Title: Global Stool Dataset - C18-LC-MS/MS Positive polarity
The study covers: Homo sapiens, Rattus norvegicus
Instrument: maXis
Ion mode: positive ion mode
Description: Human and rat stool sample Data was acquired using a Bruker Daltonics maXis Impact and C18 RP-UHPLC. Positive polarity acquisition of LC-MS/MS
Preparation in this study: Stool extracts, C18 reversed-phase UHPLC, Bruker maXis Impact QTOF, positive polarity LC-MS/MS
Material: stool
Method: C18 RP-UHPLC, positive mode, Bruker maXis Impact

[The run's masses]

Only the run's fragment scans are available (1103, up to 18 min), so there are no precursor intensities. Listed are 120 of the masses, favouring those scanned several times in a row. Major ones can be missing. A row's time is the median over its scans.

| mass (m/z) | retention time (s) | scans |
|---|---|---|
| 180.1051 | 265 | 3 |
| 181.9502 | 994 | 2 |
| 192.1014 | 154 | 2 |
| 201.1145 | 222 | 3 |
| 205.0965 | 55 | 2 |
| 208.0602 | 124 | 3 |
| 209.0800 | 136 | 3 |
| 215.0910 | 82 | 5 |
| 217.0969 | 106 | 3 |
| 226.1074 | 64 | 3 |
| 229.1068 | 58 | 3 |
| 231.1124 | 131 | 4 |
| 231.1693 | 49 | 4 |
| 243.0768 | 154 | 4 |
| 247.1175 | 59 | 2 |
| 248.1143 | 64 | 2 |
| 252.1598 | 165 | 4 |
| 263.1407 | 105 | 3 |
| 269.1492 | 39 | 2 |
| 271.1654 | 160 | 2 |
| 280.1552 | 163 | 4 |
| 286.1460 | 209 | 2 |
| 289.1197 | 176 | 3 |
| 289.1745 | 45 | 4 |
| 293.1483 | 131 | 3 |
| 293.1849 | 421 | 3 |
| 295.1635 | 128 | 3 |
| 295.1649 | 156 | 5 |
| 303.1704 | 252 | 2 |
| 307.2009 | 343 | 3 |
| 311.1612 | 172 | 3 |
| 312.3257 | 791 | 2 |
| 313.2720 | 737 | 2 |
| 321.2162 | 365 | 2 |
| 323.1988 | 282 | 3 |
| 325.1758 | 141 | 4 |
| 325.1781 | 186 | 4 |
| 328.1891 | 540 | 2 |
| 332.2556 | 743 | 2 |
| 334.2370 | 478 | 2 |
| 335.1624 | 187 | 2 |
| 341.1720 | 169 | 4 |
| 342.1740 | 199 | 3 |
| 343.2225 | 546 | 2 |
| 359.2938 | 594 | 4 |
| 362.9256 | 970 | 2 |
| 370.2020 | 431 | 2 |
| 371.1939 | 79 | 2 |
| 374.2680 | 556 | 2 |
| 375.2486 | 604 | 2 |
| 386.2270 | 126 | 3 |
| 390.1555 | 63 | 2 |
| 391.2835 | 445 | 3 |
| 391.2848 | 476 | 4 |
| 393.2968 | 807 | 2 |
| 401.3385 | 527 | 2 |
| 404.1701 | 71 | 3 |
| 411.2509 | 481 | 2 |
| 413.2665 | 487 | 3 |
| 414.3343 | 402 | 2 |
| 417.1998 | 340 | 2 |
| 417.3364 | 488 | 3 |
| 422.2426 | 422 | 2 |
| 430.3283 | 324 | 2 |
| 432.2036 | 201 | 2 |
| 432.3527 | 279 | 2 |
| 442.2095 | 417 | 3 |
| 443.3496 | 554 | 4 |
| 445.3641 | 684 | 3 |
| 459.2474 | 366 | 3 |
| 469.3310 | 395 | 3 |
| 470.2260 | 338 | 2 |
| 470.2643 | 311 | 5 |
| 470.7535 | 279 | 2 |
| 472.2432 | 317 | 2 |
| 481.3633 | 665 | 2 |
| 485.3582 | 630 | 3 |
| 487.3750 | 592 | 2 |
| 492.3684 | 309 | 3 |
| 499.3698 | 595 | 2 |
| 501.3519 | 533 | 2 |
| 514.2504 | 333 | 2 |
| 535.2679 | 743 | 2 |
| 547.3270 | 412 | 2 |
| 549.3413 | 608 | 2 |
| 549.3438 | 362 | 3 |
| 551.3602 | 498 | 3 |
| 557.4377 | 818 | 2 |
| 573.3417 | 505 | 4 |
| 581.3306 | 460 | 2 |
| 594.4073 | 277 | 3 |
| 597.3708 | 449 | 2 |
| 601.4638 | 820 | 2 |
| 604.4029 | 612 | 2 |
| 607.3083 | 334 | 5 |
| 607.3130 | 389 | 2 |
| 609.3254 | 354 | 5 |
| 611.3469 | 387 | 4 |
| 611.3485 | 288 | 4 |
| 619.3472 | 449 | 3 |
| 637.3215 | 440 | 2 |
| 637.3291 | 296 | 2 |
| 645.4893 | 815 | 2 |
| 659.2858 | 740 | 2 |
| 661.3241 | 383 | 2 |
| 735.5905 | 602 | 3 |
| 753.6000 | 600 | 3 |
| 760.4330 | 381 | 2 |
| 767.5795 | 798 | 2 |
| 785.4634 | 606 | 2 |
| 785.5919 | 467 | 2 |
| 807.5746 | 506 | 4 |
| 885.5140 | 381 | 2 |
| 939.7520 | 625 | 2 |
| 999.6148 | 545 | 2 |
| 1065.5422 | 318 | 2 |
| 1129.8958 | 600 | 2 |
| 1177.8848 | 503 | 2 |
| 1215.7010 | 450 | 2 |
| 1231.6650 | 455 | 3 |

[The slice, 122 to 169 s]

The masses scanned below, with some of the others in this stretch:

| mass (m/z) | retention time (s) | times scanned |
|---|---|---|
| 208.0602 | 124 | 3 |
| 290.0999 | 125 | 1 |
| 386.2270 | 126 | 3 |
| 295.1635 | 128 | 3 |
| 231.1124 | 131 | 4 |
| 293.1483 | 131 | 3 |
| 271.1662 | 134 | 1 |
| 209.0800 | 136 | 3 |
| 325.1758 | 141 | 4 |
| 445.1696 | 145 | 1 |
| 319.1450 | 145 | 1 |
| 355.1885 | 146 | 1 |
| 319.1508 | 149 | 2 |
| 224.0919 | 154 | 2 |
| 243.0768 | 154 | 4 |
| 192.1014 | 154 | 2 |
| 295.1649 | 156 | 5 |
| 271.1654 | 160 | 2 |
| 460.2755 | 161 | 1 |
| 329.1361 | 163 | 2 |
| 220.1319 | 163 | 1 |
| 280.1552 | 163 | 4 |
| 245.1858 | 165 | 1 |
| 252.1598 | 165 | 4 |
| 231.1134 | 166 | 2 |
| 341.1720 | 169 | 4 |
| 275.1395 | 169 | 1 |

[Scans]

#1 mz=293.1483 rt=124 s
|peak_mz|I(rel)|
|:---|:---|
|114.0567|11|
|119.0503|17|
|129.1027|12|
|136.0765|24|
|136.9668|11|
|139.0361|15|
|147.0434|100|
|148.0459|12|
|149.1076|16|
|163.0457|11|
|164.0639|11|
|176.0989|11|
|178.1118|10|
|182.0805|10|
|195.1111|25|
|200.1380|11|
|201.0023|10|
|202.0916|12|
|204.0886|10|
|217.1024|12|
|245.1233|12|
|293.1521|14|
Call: Likely formula C15H20N2O4 ([M+H]+, ion C15H21N2O4+). A better scan would help confirm this.
Structure candidates for C15H20N2O4 [M+H]+, most likely first:
- NC(CCCCNC(=O)C=Cc1ccc(O)cc1)C(=O)O (in silico): 0.10
- something else: 0.90
Annotated peaks:
- 119.0503 C8H7O+
- 129.1027 C6H13N2O+
- 136.0765 C8H10NO+
- 147.0434 C9H7O2+
- 149.1076 C9H13N2+
- 182.0805 C9H12NO3+
- 195.1111 C10H15N2O2+ (C5H6O2 lost)

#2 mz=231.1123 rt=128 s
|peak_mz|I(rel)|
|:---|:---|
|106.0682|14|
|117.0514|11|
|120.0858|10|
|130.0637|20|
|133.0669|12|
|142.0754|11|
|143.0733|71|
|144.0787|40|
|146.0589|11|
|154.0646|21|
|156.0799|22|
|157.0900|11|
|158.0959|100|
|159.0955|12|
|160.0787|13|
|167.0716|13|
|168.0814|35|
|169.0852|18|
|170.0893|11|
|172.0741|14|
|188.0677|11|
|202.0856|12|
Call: Tentative: Tetrahydroharman-3-carboxylic acid (C13H14N2O2, [M+H]+), CC1NC(C(=O)O)Cc2c1[nH]c1ccccc21, or a close isomer.
Annotated peaks:
- 130.0637 C9H8N+
- 144.0787 C10H10N+ (C3H5NO2 lost)
- 146.0589 C9H8NO+ (C4H7NO lost)
- 154.0646 C11H8N+ (C2H7NO2 lost)
- 156.0799 C11H10N+ (C2H5NO2 lost)
- 158.0959 C11H12N+ (C2H3NO2 lost)
- 168.0814 C12H10N+ (CH5NO2 lost)
- 188.0677 C11H10NO2+ (C2H5N lost)

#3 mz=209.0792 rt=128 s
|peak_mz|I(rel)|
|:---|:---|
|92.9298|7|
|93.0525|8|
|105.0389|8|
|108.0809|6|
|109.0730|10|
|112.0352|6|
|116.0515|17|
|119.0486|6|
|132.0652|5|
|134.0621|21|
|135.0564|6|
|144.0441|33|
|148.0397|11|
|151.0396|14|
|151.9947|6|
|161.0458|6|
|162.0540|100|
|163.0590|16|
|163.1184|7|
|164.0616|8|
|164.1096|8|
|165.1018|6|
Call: No confident match or formula.

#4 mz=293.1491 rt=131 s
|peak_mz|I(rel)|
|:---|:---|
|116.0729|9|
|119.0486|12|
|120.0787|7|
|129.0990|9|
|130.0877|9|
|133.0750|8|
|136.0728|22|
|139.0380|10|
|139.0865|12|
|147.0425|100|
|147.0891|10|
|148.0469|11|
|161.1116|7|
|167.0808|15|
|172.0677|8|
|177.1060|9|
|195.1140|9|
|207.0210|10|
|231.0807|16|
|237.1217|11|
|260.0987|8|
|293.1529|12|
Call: Likely formula C15H20N2O4 ([M+H]+, ion C15H21N2O4+). Class: Cinnamic acids and derivatives. A better scan would help confirm this.
Structure candidates for C15H20N2O4 [M+H]+, most likely first:
- NC(CCCCNC(=O)C=Cc1ccc(O)cc1)C(=O)O (in silico): 0.11
- something else: 0.89
Annotated peaks:
- 119.0486 C8H7O+
- 120.0787 C8H10N+
- 133.0750 C8H9N2+
- 139.0380 C7H7O3+
- 139.0865 C7H11N2O+
- 147.0425 C9H7O2+
- 167.0808 C8H11N2O2+
- 195.1140 C10H15N2O2+ (C5H6O2 lost)
- 237.1217 C12H17N2O3+ (C3H4O lost)

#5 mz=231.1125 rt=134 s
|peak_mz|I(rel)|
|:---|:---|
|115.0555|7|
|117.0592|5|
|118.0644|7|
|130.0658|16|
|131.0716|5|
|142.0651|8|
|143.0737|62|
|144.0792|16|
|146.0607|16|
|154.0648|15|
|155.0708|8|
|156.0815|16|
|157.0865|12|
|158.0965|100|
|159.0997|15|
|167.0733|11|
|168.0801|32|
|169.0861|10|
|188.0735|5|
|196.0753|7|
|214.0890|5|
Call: C13H14N2O2, [M+H]+: Tetrahydroharman-3-carboxylic acid or an isomer (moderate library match). c12c([nH]c3ccccc13)C(C)NC(C(=O)O)C2.
Annotated peaks:
- 118.0644 C8H8N+
- 130.0658 C9H8N+
- 142.0651 C10H8N+ (C3H7NO2 lost)
- 146.0607 C9H8NO+ (C4H7NO lost)
- 154.0648 C11H8N+ (C2H7NO2 lost)
- 156.0815 C11H10N+ (C2H5NO2 lost)
- 158.0965 C11H12N+ (C2H3NO2 lost)
- 168.0801 C12H10N+ (CH5NO2 lost)
- 196.0753 C13H10NO+ (H2O + NH3 lost)

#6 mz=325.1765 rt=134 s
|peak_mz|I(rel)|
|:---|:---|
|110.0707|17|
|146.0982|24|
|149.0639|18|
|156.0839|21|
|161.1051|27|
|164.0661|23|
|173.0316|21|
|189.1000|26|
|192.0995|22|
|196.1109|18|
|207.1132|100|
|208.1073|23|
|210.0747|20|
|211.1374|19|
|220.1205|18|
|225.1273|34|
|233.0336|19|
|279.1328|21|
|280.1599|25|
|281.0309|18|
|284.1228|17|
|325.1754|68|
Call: Tentative composition C16H25N2O5+. A better scan would help confirm this.
Annotated peaks:
- 161.1051 C10H13N2+
- 189.1000 C11H13N2O+
- 192.0995 C11H14NO2+
- 196.1109 C14H14N+
- 207.1132 C11H15N2O2+
- 210.0747 C10H12NO4+
- 279.1328 C14H19N2O4+ (C2H6O lost)
- 325.1754 precursor

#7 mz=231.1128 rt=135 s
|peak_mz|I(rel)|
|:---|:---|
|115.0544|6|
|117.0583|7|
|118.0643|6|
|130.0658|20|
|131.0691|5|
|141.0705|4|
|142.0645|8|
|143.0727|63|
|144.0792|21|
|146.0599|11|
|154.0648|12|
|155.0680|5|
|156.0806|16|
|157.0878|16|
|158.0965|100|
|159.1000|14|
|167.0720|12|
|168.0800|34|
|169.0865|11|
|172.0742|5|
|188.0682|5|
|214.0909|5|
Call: [M+H]+, C13H14N2O2, CC1NC(C(=O)O)Cc2c1[nH]c1ccccc21, Tetrahydroharman-3-carboxylic acid [level 2]. Class: Alkaloids and derivatives > Harmala alkaloids.
Annotated peaks:
- 115.0544 C9H7+
- 118.0643 C8H8N+
- 130.0658 C9H8N+ indolylmethyl (quinolinium)
- 141.0705 C11H9+ (C2H6N2O2 lost)
- 142.0645 C10H8N+ (C3H7NO2 lost)
- 144.0792 C10H10N+ (C3H5NO2 lost)
- 146.0599 C9H8NO+ (C4H7NO lost)
- 154.0648 C11H8N+ (C2H7NO2 lost)
- 156.0806 C11H10N+ (C2H5NO2 lost)
- 158.0965 C11H12N+ (C2H3NO2 lost)
- 168.0800 C12H10N+ (CH5NO2 lost)

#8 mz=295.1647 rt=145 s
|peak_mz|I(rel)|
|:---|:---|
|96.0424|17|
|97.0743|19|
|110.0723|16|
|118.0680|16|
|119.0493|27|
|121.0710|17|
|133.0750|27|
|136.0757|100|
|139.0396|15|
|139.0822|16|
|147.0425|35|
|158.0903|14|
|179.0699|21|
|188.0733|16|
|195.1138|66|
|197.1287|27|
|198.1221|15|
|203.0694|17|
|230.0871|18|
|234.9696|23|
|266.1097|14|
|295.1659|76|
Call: Likely formula C15H22N2O4 ([M+H]+, ion C15H23N2O4+).
Annotated peaks:
- 96.0424 C5H6NO+
- 97.0743 C5H9N2+
- 119.0493 C8H7O+
- 133.0750 C8H9N2+
- 136.0757 C8H10NO+
- 139.0396 C7H7O3+
- 147.0425 C9H7O2+
- 179.0699 C10H11O3+
- 195.1138 C10H15N2O2+
- 197.1287 C10H17N2O2+ (C5H6O2 lost)
- 203.0694 C12H11O3+
- 295.1659 precursor

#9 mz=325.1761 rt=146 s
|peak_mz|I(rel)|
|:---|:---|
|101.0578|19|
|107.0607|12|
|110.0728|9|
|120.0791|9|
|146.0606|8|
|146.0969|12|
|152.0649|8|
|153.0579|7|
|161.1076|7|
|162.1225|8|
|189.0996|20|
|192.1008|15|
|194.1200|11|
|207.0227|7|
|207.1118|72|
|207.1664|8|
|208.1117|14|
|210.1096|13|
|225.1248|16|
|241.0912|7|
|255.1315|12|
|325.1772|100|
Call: Tentative composition C16H25N2O5+. A better scan would help confirm this.
Annotated peaks:
- 101.0578 C5H9O2+
- 107.0607 C6H7N2+
- 120.0791 C8H10N+
- 146.0606 C9H8NO+
- 146.0969 C10H12N+
- 161.1076 C10H13N2+
- 189.0996 C11H13N2O+
- 192.1008 C11H14NO2+
- 207.1118 C11H15N2O2+
- 208.1117 C15H14N+
- 210.1096 C11H16NO3+
- 225.1248 C11H17N2O3+
- 255.1315 C12H19N2O4+ (C4H6O lost)
- 325.1772 precursor

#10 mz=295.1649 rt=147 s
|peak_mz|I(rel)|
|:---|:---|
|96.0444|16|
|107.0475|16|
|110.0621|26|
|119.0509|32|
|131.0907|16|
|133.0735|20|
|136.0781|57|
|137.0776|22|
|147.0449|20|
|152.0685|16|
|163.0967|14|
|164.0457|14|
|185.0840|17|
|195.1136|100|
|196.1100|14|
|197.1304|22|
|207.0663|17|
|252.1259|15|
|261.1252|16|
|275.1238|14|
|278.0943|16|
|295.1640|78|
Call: Likely formula C15H22N2O4 ([M+H]+, ion C15H23N2O4+).

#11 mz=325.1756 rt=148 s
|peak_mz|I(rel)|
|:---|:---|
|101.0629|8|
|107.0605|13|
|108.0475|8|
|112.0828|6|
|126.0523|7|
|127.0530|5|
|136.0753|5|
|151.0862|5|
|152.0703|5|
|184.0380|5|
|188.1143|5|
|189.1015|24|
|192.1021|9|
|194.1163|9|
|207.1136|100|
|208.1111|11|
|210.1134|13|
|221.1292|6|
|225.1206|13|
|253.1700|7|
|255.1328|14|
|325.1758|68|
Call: Tentative composition C16H25N2O5+. A better scan would help confirm this.
Annotated peaks:
- 107.0605 C6H7N2+
- 127.0530 C10H7+
- 136.0753 C8H10NO+
- 151.0862 C8H11N2O+
- 152.0703 C8H10NO2+
- 189.1015 C11H13N2O+
- 192.1021 C11H14NO2+
- 194.1163 C11H16NO2+
- 207.1136 C11H15N2O2+
- 208.1111 C15H14N+
- 210.1134 C11H16NO3+
- 221.1292 C12H17N2O2+
- 225.1206 C11H17N2O3+
- 255.1328 C12H19N2O4+ (C4H6O lost)
- 325.1758 precursor

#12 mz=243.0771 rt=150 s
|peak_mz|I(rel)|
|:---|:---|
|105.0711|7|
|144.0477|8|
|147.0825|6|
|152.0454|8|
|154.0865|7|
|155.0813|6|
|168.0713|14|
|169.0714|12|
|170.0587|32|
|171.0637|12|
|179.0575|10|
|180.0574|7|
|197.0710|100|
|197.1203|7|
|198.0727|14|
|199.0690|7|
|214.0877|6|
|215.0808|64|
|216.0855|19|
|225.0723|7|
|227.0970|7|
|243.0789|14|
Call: Likely formula C13H10N2O3 ([M+H]+, ion C13H11N2O3+).
Structure candidates for C13H10N2O3 [M+H]+, most likely first:
- Cc1nc(C(=O)O)cc2c1[nH]c1ccc(O)cc12 (in silico): 0.08
- 5-(6-hydroxy-1H-indol-3-yl)-1H-pyrrole-2-carboxylic acid, O=C(O)c1ccc(-c2c[nH]c3cc(O)ccc23)[nH]1: 0.04
- Cc1nc(C(=O)O)cc2c1[nH]c1cc(O)ccc12 (in silico): 0.03
- 5-(4-hydroxy-1H-indol-3-yl)-1H-pyrrole-2-carboxylic acid, O=C(O)c1ccc(-c2c[nH]c3cccc(O)c23)[nH]1: 0.03
- something else: 0.82
Annotated peaks:
- 170.0587 C11H8NO+ (C2H3NO2 lost)
- 197.0710 C12H9N2O+ (CH2O2 lost)
- 215.0808 C12H11N2O2+ (CO lost)

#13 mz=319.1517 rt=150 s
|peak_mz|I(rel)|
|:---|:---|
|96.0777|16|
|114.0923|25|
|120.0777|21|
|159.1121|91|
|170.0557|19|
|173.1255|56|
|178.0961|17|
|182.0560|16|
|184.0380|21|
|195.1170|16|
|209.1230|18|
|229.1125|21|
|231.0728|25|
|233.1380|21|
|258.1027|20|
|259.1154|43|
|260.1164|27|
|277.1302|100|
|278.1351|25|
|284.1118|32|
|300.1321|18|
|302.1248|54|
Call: Tentative composition C14H19N6O3+. A better scan would help confirm this.
Annotated peaks:
- 114.0923 C6H12NO+
- 159.1121 C7H15N2O2+
- 170.0557 C6H8N3O3+
- 178.0961 C9H12N3O+
- 182.0560 C7H8N3O3+
- 184.0380 C11H6NO2+
- 231.0728 C12H11N2O3+ (C2H8N4 lost)
- 233.1380 C12H17N4O+ (C2H2N2O2 lost)
- 259.1154 C13H15N4O2+ (CH4N2O lost)
- 277.1302 C13H17N4O3+ (CH2N2 lost)
- 284.1118 C14H14N5O2+ (H2O + NH3 lost)
- 302.1248 C14H16N5O3+ (NH3 lost)

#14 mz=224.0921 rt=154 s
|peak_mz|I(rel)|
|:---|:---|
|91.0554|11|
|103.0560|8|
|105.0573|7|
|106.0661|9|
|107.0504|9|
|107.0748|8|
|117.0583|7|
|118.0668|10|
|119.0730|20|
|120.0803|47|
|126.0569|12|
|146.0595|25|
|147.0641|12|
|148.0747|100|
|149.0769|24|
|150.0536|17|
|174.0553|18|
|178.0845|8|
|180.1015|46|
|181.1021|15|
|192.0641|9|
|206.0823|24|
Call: Likely formula C11H13NO4 ([M+H]+, ion C11H14NO4+).
Annotated peaks:
- 91.0554 C7H7+
- 106.0661 C7H8N+
- 107.0504 C7H7O+
- 120.0803 C8H10N+
- 146.0595 C9H8NO+ (C2H6O3 lost)
- 148.0747 C9H10NO+ (C2H4O3 lost)
- 150.0536 C8H8NO2+ (C3H6O2 lost)
- 174.0553 C10H8NO2+
- 178.0845 C10H12NO2+ (CH2O2 lost)
- 192.0641 C10H10NO3+ (CH4O lost)
- 206.0823 C11H12NO3+ (H2O lost)

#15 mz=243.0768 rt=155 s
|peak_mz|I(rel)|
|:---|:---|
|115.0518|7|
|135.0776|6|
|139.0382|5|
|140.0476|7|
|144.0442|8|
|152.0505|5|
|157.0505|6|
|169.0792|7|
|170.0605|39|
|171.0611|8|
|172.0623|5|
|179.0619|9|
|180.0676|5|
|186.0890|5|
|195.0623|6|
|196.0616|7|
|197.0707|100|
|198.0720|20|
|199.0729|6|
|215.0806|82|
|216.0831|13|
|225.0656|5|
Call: Likely formula C13H10N2O3 ([M+H]+, ion C13H11N2O3+).
Structure candidates for C13H10N2O3 [M+H]+, most likely first:
- Cc1nc(C(=O)O)cc2c1[nH]c1ccc(O)cc12 (in silico): 0.08
- 5-(6-hydroxy-1H-indol-3-yl)-1H-pyrrole-2-carboxylic acid, O=C(O)c1ccc(-c2c[nH]c3cc(O)ccc23)[nH]1: 0.04
- Cc1nc(C(=O)O)cc2c1[nH]c1cc(O)ccc12 (in silico): 0.03
- 5-(4-hydroxy-1H-indol-3-yl)-1H-pyrrole-2-carboxylic acid, O=C(O)c1ccc(-c2c[nH]c3cccc(O)c23)[nH]1: 0.03
- something else: 0.82
Annotated peaks:
- 115.0518 C9H7+
- 139.0382 C7H7O3+
- 140.0476 C10H6N+
- 144.0442 C9H6NO+ (C4H5NO2 lost)
- 152.0505 C11H6N+ (C2H5NO3 lost)
- 170.0605 C11H8NO+ (C2H3NO2 lost)
- 197.0707 C12H9N2O+ (CH2O2 lost)
- 215.0806 C12H11N2O2+ (CO lost)
- 225.0656 C13H9N2O2+ (H2O lost)

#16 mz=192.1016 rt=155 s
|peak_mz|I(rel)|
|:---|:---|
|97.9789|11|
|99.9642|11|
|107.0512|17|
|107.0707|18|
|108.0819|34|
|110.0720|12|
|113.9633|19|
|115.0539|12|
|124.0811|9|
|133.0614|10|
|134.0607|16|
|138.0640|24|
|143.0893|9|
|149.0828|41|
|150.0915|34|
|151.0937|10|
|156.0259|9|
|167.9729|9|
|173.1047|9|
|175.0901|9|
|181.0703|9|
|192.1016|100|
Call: Tentative composition C11H14NO2+.

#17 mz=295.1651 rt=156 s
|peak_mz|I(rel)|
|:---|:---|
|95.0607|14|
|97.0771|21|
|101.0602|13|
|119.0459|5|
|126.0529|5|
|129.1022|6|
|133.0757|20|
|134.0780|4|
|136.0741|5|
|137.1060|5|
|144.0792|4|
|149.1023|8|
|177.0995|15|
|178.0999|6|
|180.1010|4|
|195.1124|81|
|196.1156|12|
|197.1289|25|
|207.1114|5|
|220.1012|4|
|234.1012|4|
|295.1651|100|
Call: The ion is C15H23N2O4+.
Annotated peaks:
- 95.0607 C5H7N2+
- 97.0771 C5H9N2+
- 101.0602 C5H9O2+
- 119.0459 C3H7N2O3+
- 126.0529 C6H8NO2+
- 129.1022 C6H13N2O+
- 133.0757 C8H9N2+
- 136.0741 C8H10NO+
- 137.1060 C8H13N2+
- 144.0792 C10H10N+
- 195.1124 C10H15N2O2+
- 197.1289 C10H17N2O2+ (C5H6O2 lost)
- 207.1114 C11H15N2O2+ (C4H8O2 lost)
- 295.1651 precursor

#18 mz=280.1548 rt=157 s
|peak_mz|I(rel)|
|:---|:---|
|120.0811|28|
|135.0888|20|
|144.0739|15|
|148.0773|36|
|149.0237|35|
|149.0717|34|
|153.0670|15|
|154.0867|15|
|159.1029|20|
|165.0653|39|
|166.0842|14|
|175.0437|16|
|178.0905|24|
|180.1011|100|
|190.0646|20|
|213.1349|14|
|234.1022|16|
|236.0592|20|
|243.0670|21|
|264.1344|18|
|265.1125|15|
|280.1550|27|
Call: Tentative composition C15H22NO4+. Some main peaks are unassigned, so the spectrum may be mixed.

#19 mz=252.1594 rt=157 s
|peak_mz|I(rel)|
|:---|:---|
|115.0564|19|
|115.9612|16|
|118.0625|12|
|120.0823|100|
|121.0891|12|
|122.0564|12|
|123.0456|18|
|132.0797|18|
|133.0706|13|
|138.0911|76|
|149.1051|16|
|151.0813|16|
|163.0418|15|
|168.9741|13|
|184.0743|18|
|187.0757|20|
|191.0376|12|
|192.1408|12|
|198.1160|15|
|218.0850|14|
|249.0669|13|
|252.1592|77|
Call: Tentative composition C14H22NO3+. Some main peaks are unassigned, so the spectrum may be mixed.

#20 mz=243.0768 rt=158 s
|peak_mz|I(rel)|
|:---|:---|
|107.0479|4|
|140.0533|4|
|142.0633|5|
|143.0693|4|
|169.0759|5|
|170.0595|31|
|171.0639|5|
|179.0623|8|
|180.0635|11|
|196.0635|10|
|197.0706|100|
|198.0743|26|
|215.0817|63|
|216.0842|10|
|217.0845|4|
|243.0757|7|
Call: Likely formula C13H10N2O3 ([M+H]+, ion C13H11N2O3+).
Structure candidates for C13H10N2O3 [M+H]+, most likely first:
- Cc1nc(C(=O)O)cc2c1[nH]c1ccc(O)cc12 (in silico): 0.08
- 5-(6-hydroxy-1H-indol-3-yl)-1H-pyrrole-2-carboxylic acid, O=C(O)c1ccc(-c2c[nH]c3cc(O)ccc23)[nH]1: 0.04
- Cc1nc(C(=O)O)cc2c1[nH]c1cc(O)ccc12 (in silico): 0.03
- 5-(4-hydroxy-1H-indol-3-yl)-1H-pyrrole-2-carboxylic acid, O=C(O)c1ccc(-c2c[nH]c3cccc(O)c23)[nH]1: 0.03
- something else: 0.82
Annotated peaks:
- 107.0479 C7H7O+
- 142.0633 C10H8N+
- 169.0759 C11H9N2+ (C2H2O3 lost)
- 170.0595 C11H8NO+ (C2H3NO2 lost)
- 197.0706 C12H9N2O+ (CH2O2 lost)
- 215.0817 C12H11N2O2+ (CO lost)
- 243.0757 precursor

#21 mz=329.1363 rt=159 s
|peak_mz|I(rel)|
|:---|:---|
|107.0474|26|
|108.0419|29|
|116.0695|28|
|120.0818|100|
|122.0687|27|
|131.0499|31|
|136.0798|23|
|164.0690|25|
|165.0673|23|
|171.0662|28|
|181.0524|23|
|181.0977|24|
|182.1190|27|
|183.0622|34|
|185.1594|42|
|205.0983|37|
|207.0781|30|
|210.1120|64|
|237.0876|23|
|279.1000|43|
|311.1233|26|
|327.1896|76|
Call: Losses from the precursor: H2O to 311.1233. Fragments with one fitting formula: 116.0695 C5H10NO2+.

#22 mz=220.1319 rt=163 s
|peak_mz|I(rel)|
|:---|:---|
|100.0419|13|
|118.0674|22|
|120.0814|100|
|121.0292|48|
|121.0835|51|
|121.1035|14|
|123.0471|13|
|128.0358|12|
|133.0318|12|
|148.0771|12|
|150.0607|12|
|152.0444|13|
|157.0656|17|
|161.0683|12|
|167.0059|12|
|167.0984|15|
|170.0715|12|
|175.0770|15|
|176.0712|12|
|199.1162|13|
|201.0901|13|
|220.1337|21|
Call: Tentative composition C13H18NO2+. Some main peaks are unassigned, so the spectrum may be mixed.

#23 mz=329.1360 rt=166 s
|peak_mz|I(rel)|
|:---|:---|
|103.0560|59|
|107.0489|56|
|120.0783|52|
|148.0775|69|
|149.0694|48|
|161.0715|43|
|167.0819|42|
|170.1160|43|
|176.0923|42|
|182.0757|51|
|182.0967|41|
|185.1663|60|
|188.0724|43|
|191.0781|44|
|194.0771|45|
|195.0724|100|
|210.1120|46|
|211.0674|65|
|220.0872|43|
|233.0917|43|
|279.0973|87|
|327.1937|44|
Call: Likely formula C14H20N2O7 ([M+H]+, ion C14H21N2O7+). A better scan would help confirm this.
Structure candidates for C14H20N2O7 [M+H]+, most likely first:
- CC=C(NC1=C(OC)C(=NCC(=O)O)CC(O)(CO)C1)C(=O)O: 0.17
- COC1=C(NC(C(=O)O)C(C)O)C=C(CO)CC1=NCC(=O)O (in silico): 0.06
- something else: 0.77
Annotated peaks:
- 107.0489 C7H7O+
- 149.0694 C8H9N2O+
- 161.0715 C9H9N2O+
- 167.0819 C8H11N2O2+
- 170.1160 C9H16NO2+
- 176.0923 C7H14NO4+
- 182.0967 C13H12N+
- 210.1120 C11H16NO3+
- 233.0917 C12H13N2O3+
- 279.0973 C13H15N2O5+

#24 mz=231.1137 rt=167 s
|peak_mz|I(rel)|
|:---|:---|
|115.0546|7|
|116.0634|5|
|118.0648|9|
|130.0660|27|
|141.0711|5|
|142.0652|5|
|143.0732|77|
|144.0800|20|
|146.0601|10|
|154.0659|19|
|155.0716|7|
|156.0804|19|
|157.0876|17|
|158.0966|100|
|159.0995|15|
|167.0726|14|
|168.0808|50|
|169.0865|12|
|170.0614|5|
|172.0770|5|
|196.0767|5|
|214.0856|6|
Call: C13H14N2O2, seen as [M+H]+. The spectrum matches Tetrahydroharman-3-carboxylic acid, CC1NC(C(=O)O)Cc2c1[nH]c1ccccc21 (MSI level 2).
Annotated peaks:
- 115.0546 C9H7+
- 118.0648 C8H8N+
- 130.0660 C9H8N+ indolylmethyl (quinolinium)
- 142.0652 C10H8N+ (C3H7NO2 lost)
- 144.0800 C10H10N+ (C3H5NO2 lost)
- 146.0601 C9H8NO+ (C4H7NO lost)
- 154.0659 C11H8N+ (C2H7NO2 lost)
- 156.0804 C11H10N+ (C2H5NO2 lost)
- 158.0966 C11H12N+ (C2H3NO2 lost)
- 168.0808 C12H10N+ (CH5NO2 lost)

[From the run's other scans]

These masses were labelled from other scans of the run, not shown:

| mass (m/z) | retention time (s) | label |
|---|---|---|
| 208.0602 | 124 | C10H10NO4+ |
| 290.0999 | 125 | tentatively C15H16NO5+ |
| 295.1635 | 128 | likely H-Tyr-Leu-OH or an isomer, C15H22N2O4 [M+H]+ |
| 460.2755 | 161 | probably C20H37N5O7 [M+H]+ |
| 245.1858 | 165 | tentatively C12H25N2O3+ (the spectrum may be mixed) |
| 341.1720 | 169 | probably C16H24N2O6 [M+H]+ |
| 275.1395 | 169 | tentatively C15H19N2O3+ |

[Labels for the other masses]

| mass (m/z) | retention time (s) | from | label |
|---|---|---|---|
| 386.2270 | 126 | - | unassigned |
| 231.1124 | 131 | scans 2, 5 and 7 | putatively Tetrahydroharman-3-carboxylic acid, C13H14N2O2 [M+H]+ |
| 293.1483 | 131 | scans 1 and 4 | probably C15H20N2O4 [M+H]+ |
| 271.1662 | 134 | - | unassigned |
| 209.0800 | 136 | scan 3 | unassigned |
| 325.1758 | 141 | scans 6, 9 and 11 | tentatively C16H25N2O5+ |
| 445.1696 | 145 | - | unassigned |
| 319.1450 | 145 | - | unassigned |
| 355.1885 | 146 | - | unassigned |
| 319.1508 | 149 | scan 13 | tentatively C14H19N6O3+ |
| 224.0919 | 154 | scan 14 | probably C11H13NO4 [M+H]+ |
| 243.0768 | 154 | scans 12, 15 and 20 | probably C13H10N2O3 [M+H]+ |
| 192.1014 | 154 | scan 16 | tentatively C11H14NO2+ |
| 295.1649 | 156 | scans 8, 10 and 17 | probably C15H22N2O4 [M+H]+ |
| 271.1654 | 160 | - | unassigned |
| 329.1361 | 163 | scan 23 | probably C14H20N2O7 [M+H]+ |
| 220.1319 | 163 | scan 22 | tentatively C13H18NO2+ (the spectrum may be mixed) |
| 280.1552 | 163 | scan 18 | tentatively C15H22NO4+ (the spectrum may be mixed) |
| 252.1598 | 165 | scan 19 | tentatively C14H22NO3+ (the spectrum may be mixed) |
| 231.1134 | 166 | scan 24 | putatively Tetrahydroharman-3-carboxylic acid, C13H14N2O2 [M+H]+ |